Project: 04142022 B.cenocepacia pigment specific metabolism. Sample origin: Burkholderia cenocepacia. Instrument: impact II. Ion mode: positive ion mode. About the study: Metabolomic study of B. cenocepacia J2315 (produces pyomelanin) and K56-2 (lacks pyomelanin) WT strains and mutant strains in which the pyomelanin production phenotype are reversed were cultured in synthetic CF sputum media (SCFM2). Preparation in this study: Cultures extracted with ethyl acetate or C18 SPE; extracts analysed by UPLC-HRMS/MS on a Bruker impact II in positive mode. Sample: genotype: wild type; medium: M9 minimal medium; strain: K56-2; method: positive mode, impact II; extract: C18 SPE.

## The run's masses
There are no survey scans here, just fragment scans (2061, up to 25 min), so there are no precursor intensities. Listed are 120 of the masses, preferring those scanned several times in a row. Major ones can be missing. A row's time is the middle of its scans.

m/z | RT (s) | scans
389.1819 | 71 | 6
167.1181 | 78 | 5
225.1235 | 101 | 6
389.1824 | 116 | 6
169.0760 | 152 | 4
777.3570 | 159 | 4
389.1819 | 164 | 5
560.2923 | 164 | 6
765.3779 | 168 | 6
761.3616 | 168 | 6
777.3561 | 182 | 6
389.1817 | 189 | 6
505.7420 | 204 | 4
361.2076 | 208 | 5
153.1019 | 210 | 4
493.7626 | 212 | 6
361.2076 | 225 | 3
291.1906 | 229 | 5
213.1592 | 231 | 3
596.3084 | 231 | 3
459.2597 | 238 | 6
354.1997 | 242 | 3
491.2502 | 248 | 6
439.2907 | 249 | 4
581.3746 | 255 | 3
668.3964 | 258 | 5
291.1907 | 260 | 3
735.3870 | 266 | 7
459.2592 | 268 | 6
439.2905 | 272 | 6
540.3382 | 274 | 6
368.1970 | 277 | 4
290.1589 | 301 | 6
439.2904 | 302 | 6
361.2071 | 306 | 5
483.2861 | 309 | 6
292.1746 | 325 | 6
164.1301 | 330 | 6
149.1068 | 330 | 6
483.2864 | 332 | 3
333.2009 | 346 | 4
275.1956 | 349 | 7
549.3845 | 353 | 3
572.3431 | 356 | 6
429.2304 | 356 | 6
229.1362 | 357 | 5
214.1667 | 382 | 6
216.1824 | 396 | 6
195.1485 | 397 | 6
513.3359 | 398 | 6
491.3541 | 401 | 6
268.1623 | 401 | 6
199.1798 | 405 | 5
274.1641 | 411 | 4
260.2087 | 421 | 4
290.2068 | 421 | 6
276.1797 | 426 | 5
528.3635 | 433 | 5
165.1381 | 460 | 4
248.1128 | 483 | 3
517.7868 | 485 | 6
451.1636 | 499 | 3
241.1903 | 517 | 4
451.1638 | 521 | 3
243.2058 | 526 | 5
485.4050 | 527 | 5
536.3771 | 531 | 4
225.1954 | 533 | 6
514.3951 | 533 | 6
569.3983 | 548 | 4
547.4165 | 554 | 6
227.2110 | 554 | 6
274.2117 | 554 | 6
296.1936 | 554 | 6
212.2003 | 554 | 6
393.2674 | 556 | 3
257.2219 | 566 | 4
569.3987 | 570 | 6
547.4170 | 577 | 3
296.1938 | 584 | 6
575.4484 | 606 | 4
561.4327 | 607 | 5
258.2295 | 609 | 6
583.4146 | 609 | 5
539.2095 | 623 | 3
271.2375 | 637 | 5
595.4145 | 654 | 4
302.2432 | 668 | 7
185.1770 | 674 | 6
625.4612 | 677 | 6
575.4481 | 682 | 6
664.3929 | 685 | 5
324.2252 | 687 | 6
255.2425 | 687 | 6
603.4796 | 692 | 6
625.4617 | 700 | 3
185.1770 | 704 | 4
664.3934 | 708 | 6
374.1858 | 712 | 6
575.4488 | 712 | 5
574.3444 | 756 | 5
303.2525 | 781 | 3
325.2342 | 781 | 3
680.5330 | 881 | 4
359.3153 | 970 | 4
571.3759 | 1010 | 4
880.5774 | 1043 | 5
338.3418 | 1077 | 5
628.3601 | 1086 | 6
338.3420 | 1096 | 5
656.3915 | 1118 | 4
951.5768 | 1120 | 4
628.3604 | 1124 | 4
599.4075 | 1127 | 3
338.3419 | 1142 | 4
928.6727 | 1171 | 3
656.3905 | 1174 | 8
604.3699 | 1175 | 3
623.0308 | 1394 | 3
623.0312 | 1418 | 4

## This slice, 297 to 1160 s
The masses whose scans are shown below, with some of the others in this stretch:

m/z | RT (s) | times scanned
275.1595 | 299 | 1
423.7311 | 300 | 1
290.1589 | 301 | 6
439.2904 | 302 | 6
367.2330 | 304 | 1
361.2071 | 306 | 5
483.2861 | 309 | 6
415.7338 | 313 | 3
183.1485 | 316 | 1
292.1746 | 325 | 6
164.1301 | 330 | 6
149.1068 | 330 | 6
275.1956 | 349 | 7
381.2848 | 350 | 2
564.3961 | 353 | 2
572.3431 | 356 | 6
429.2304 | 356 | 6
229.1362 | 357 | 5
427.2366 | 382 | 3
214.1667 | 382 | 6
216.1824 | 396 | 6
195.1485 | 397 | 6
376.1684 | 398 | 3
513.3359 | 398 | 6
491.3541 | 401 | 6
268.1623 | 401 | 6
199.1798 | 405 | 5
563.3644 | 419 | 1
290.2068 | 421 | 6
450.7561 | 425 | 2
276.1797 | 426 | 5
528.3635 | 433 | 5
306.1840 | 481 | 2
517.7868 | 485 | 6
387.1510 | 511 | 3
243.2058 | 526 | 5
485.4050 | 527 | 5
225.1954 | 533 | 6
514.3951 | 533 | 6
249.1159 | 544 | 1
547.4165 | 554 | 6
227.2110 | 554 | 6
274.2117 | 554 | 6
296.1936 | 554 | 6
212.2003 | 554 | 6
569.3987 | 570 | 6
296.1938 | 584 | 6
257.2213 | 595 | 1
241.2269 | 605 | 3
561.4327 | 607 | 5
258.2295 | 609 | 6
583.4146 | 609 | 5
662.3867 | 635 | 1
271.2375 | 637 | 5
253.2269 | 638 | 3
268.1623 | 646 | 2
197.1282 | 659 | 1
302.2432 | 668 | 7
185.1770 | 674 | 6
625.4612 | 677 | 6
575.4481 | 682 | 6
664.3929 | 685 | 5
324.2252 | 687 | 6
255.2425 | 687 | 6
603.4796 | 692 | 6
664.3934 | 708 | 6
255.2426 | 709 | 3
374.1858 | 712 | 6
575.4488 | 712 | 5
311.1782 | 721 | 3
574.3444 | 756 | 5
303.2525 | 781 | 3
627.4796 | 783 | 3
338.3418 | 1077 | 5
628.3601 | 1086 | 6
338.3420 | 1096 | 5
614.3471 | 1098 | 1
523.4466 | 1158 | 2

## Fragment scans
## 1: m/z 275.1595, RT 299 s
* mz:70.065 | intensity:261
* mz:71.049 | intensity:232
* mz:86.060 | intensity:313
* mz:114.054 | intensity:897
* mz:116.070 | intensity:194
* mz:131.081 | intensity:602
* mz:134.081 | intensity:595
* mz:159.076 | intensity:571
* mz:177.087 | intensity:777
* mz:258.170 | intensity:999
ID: Ion C12H23N2O5+, likely [M+H]+ of C12H22N2O5; structure open. Likely class: Carboxylic acids and derivatives.
Peak formulas, by exact mass: 70.065 C4H8N+; 71.049 C4H7O+; 86.060 C4H8NO+; 114.054 C5H8NO2+; 116.070 C5H10NO2+; 131.081 C5H11N2O2+; 134.081 C5H12NO3+; 159.076 C6H11N2O3+; 177.087 C6H13N2O4+ loss of C6H10O

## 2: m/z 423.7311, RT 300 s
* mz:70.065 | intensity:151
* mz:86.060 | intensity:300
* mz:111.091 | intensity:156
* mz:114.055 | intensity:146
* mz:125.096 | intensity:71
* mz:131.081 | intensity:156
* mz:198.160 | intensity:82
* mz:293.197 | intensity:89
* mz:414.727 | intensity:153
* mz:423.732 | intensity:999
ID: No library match. No formula scored well. By mass alone: 114.055 C5H8NO2+, 111.091 C6H11N2+, 86.060 C4H8NO+, 70.065 C4H8N+.

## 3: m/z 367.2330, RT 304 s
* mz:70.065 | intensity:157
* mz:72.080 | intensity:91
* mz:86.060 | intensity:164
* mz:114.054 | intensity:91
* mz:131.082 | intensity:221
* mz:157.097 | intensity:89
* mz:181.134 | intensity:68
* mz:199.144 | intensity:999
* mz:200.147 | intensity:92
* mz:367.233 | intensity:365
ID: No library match. Tentative formulas, best first: C18H31N4O4+, score 0.19. By mass alone: 86.060 C4H8NO+, 72.080 C4H10N+, 70.065 C4H8N+.

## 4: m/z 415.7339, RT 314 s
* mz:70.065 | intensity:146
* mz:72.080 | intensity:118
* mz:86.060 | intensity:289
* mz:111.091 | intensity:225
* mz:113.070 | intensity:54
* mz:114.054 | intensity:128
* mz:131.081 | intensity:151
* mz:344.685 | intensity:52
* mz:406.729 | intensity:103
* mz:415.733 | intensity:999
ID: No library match. No formula scored well. By mass alone: 131.081 C5H11N2O2+, 86.060 C4H8NO+, 72.080 C4H10N+, 70.065 C4H8N+.

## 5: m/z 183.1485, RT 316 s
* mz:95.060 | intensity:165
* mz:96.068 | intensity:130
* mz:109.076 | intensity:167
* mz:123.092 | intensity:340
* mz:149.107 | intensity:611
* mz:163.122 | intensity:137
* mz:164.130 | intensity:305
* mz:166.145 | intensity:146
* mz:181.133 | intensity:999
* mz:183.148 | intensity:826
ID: Composition C10H19N2O+; not identified further.
Peak formulas, by exact mass: 95.060 C5H7N2+ loss of C5H12O; 109.076 C6H9N2+ loss of C4H10O; 123.092 C7H11N2+ loss of C3H8O; 149.107 C9H13N2+; 183.148 C10H19N2O+ (precursor)

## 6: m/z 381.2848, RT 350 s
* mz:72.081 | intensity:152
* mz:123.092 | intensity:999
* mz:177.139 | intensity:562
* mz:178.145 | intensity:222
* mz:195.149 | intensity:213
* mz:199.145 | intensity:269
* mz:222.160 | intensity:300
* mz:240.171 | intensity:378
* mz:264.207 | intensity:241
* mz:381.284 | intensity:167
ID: Ion formula probably C20H37N4O3+.
Peak formulas, by exact mass: 72.081 C4H10N+; 123.092 C7H11N2+; 177.139 C11H17N2+; 195.149 C11H19N2O+; 199.145 C10H19N2O2+; 222.160 C12H20N3O+; 240.171 C12H22N3O2+; 264.207 C15H26N3O+; 381.284 C20H37N4O3+ (precursor)

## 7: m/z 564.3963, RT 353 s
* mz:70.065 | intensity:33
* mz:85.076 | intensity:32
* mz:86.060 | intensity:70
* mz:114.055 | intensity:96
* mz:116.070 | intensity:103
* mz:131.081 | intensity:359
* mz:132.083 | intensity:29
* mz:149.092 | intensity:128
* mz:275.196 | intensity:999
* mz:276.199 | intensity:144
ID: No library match. No formula scored well. By mass alone: 131.081 C5H11N2O2+, 116.070 C5H10NO2+, 114.055 C5H8NO2+, 86.060 C4H8NO+.

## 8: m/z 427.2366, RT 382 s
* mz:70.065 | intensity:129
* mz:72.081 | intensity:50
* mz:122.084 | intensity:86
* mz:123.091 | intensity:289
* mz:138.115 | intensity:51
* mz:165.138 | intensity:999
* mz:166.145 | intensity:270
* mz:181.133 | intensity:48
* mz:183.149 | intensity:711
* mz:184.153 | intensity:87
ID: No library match. No formula scored well. By mass alone: 123.091 C7H11N2+, 72.081 C4H10N+, 70.065 C4H8N+.

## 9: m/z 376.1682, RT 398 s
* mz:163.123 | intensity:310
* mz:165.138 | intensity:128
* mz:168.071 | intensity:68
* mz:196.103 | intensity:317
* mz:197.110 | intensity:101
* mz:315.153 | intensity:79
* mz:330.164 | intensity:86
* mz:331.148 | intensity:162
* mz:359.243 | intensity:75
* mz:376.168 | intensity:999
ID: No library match. Tentative formulas, best first: C19H26N3O3S+, score 0.82. Top candidate: [M+H]+ of C19H25N3O3S. If C19H26N3O3S+: assigned product ions: 331.148 C18H23N2O2S+, 330.164 C18H24N3OS+, 315.153 C18H23N2OS+, 197.110 C10H17N2S+, 165.138 C10H17N2+, 163.123 C10H15N2+. Losses from the precursor: CH3NO to 331.148, CH2O2 to 330.164.

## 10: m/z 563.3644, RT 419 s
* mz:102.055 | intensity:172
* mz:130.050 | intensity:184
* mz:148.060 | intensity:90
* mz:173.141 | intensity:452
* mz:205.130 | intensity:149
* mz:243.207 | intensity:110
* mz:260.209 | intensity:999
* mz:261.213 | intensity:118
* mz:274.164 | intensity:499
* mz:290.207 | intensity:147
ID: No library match. No formula scored well. By mass alone: 130.050 C5H8NO3+, 102.055 C4H8NO2+.

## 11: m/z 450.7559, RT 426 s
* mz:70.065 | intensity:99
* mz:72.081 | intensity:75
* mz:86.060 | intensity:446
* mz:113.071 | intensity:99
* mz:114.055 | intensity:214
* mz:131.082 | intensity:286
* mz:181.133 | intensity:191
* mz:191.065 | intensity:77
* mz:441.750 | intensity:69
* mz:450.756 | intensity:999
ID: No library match. No formula scored well. By mass alone: 114.055 C5H8NO2+, 113.071 C5H9N2O+, 86.060 C4H8NO+, 72.081 C4H10N+, 70.065 C4H8N+.

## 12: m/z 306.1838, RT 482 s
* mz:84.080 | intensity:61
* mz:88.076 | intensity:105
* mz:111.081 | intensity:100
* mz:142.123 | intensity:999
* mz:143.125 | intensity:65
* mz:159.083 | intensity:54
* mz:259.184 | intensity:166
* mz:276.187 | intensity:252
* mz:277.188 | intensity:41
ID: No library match. Tentative formulas, best first: C21H24NO+, score 0.81; C13H28N3O3S+, score 0.11. Top candidate: [M+H]+ of C21H23NO. If C21H24NO+: fragments: 142.123 C8H16NO+, 111.081 C7H11O+, 88.076 C4H10NO+, 84.080 C5H10N+.

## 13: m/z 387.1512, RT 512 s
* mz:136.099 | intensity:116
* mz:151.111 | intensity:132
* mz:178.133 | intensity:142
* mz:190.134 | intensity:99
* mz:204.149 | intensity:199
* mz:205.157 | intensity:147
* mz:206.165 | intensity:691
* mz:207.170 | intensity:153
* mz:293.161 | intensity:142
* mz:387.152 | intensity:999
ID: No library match. Tentative formulas, best first: C15H23N4O8+, score 0.09.

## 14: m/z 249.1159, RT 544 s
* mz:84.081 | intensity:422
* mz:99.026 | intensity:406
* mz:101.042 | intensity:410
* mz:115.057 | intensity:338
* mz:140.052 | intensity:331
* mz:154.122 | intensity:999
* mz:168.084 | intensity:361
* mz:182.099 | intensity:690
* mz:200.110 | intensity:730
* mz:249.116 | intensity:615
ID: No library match. Tentative formulas, best first: C12H17N4S+, score 0.84. If C12H17N4S+: assigned ions: 182.099 C10H16NS+, 168.084 C9H14NS+, 140.052 C7H10NS+, 115.057 C6H11S+, 101.042 C5H9S+, 99.026 C5H7S+, 84.081 C5H10N+.

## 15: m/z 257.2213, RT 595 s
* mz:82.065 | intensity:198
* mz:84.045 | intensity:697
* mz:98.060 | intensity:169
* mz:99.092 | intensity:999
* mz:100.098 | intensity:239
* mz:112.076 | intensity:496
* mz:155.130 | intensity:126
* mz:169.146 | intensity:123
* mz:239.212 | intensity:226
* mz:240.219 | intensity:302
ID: Precursor ion composition C14H29N2O2+; no structure assigned.
Peak formulas, by exact mass: 82.065 C5H8N+; 84.045 C4H6NO+; 98.060 C5H8NO+; 99.092 C5H11N2+; 112.076 C6H10NO+; 239.212 C14H27N2O+ loss of H2O

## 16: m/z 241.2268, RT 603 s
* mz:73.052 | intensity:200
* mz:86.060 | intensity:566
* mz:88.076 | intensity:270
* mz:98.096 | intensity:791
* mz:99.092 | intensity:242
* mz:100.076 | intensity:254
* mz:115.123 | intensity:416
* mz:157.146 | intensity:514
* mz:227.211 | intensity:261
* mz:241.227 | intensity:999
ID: Ion formula probably C14H29N2O+.
Peak formulas, by exact mass: 86.060 C4H8NO+; 88.076 C4H10NO+; 98.096 C6H12N+; 99.092 C5H11N2+; 100.076 C5H10NO+; 115.123 C6H15N2+; 227.211 C13H27N2O+ loss of CH2; 241.227 C14H29N2O+ (precursor)

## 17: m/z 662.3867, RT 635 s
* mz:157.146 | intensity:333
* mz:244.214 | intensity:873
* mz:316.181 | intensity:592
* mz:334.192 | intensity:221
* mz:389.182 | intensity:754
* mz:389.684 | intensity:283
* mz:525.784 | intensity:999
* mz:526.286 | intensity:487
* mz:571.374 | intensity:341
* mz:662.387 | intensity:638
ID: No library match. No formula scored well.

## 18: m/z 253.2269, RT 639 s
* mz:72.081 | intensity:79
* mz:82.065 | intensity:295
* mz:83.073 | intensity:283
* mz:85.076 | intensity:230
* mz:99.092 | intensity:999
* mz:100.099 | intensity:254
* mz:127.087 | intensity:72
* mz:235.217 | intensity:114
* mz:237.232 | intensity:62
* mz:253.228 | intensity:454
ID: Ion formula probably C15H29N2O+.
Peak formulas, by exact mass: 72.081 C4H10N+; 82.065 C5H8N+; 85.076 C4H9N2+; 99.092 C5H11N2+; 127.087 C6H11N2O+; 235.217 C15H27N2+ loss of H2O; 253.228 C15H29N2O+ (precursor)

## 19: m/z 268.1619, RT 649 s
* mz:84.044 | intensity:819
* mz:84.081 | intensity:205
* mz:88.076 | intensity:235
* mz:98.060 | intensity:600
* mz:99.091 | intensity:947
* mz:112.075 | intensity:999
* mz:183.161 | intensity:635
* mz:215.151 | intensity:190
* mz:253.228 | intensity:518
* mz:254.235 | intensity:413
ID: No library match. No formula scored well. By mass alone: 99.091 C5H11N2+, 88.076 C4H10NO+, 84.081 C5H10N+, 84.044 C4H6NO+.

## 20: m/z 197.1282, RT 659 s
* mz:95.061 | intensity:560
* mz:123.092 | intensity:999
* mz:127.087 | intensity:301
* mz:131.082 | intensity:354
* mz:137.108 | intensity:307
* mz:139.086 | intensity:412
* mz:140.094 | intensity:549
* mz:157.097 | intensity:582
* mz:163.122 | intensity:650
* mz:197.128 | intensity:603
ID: Composition C10H17N2O2+; not identified further.
Peak formulas, by exact mass: 95.061 C5H7N2+; 123.092 C7H11N2+ loss of C3H6O2; 127.087 C6H11N2O+ loss of C4H6O; 131.082 C5H11N2O2+ loss of C5H6; 137.108 C8H13N2+ loss of C2H4O2; 139.086 C7H11N2O+ loss of C3H6O; 157.097 C7H13N2O2+ loss of C3H4; 197.128 C10H17N2O2+ (precursor)

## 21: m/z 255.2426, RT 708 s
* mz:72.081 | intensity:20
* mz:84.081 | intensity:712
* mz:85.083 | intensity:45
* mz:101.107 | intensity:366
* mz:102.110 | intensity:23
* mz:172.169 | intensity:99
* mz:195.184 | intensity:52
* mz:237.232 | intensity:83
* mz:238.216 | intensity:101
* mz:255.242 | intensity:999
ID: Composition C15H31N2O+; not identified further.
Peak formulas, by exact mass: 84.081 C5H10N+; 101.107 C5H13N2+; 172.169 C10H22NO+ loss of C5H9N; 195.184 C12H23N2+ loss of C3H8O; 237.232 C15H29N2+ loss of H2O; 238.216 C15H28NO+ loss of NH3; 255.242 C15H31N2O+ (precursor)

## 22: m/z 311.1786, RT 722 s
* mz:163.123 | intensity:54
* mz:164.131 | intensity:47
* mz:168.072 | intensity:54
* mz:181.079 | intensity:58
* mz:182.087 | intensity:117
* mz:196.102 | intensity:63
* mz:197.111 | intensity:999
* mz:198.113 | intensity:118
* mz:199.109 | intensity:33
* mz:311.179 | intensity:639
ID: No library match. Tentative formulas, best first: C16H27N2O2S+, score 0.14.

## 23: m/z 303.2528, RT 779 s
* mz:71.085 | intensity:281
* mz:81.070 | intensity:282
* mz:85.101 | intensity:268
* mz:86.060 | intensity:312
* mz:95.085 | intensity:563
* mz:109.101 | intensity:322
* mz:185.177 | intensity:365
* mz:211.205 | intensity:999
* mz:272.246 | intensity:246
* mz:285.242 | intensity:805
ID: Tentatively the lipid MG 14:0 (C17H34O4, [M+H]+).
Peak formulas, by exact mass: 71.085 C5H11+; 81.070 C6H9+; 85.101 C6H13+; 95.085 C7H11+; 109.101 C8H13+; 211.205 C14H27O+ loss of C3H8O3; 285.242 C17H33O3+ loss of H2O

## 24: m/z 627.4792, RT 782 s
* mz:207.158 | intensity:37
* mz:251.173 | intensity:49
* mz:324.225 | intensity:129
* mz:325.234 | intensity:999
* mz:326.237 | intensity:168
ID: Appears at about the same time as scan 23, and together they fit one molecule, C17H34O4, as [M+H]+ there and [2M+Na]+ here. The ion is then C34H68NaO8+.
Peak formulas, by exact mass: 325.234 C17H34NaO4+

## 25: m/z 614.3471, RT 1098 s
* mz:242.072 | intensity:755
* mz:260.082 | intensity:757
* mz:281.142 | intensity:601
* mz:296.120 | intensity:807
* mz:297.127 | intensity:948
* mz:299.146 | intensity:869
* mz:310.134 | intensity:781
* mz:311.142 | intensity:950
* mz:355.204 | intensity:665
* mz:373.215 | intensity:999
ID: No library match. Tentative formulas, best first: C38H48NO6+, score 0.21; C31H53NO9P+, score 0.10.

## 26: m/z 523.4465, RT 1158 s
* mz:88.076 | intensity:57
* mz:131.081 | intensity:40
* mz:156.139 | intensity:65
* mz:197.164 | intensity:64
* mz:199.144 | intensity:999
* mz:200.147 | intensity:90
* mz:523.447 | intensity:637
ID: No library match. Tentative formulas, best first: C31H59N2O4+, score 0.68. If C31H59N2O4+: fragment formulas: 199.144 C10H19N2O2+, 197.164 C11H21N2O+, 156.139 C9H18NO+, 131.081 C5H11N2O2+, 88.076 C4H10NO+.

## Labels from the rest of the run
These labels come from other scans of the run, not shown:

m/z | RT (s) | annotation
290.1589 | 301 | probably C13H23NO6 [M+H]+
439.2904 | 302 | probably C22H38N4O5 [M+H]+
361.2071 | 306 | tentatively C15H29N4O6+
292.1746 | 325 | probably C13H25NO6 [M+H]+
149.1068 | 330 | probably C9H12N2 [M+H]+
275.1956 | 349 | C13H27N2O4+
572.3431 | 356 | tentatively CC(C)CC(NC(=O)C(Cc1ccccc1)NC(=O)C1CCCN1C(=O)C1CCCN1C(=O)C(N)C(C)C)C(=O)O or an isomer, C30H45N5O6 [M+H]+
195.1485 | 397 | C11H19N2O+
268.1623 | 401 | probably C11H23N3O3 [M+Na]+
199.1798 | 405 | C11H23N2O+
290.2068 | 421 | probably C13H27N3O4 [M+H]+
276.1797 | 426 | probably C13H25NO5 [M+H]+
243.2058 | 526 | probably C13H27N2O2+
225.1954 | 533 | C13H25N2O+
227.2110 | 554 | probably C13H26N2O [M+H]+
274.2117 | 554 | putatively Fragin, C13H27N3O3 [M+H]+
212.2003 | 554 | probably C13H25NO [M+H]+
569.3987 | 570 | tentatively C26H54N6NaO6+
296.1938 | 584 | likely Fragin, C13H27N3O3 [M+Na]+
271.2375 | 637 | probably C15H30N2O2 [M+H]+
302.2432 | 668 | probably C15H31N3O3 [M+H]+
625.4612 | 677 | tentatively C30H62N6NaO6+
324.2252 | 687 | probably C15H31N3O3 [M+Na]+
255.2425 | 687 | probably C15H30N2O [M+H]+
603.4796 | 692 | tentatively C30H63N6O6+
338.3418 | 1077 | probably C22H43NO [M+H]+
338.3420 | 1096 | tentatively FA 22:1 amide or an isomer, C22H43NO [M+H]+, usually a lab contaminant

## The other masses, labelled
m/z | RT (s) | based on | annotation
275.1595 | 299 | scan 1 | probably C12H22N2O5 [M+H]+
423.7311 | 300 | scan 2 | unknown
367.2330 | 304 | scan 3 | unknown
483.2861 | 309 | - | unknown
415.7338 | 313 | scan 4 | unknown
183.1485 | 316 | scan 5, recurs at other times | C10H19N2O+ (perhaps background, or a peak's tail)
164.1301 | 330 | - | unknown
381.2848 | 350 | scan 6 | tentatively C20H37N4O3+
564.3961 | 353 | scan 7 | unknown
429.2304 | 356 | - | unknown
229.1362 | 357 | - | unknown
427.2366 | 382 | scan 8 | unknown
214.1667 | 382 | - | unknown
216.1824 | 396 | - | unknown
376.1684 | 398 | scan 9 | unknown
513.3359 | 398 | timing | probably [2M+Na]+ of the molecule that gives 268.1623 (C11H23N3O3)
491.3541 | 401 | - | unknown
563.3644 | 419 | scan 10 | unknown
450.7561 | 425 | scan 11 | unknown
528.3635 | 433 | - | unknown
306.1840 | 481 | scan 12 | unknown
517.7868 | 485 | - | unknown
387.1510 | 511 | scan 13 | unknown
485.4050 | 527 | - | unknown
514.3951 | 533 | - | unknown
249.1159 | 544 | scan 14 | unknown
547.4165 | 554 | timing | probably [2M+H]+ of the molecule that gives 274.2117 (putatively Fragin)
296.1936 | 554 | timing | probably [M+Na]+ of the molecule that gives 274.2117 (putatively Fragin)
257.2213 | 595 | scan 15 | C14H29N2O2+
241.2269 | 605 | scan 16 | tentatively C14H29N2O+
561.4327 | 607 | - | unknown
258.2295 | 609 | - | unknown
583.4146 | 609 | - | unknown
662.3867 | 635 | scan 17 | unknown
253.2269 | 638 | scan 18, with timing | probably [M+H-H2O]+ of the molecule that gives 271.2375 (C15H30N2O2)
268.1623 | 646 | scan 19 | unknown
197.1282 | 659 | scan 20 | C10H17N2O2+
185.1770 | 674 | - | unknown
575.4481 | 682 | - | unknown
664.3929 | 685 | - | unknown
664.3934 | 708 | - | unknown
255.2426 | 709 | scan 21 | C15H31N2O+
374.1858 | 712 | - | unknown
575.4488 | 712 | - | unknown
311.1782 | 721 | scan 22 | unknown
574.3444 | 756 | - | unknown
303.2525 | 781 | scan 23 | tentatively MG 14:0, C17H34O4 [M+H]+
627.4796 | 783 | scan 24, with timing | probably [2M+Na]+ of the molecule that gives 303.2525 (tentatively MG 14:0)
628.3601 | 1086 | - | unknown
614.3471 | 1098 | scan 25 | unknown
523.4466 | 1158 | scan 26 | unknown

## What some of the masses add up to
- At 401 s, 2 masses probably come from one molecule, C11H23N3O3: 268.1623 [M+Na]+ and 513.3359 [2M+Na]+.
- At 554 s, 3 masses probably come from one molecule, putatively Fragin (C13H27N3O3): 274.2117 [M+H]+, 296.1936 [M+Na]+ and 547.4165 [2M+H]+.
- At 637 s, 2 masses probably come from one molecule, C15H30N2O2: 271.2375 [M+H]+ and 253.2269 [M+H-H2O]+.
- At 781 s, 2 masses probably come from one molecule, tentatively MG 14:0 (C17H34O4): 303.2525 [M+H]+ and 627.4796 [2M+Na]+.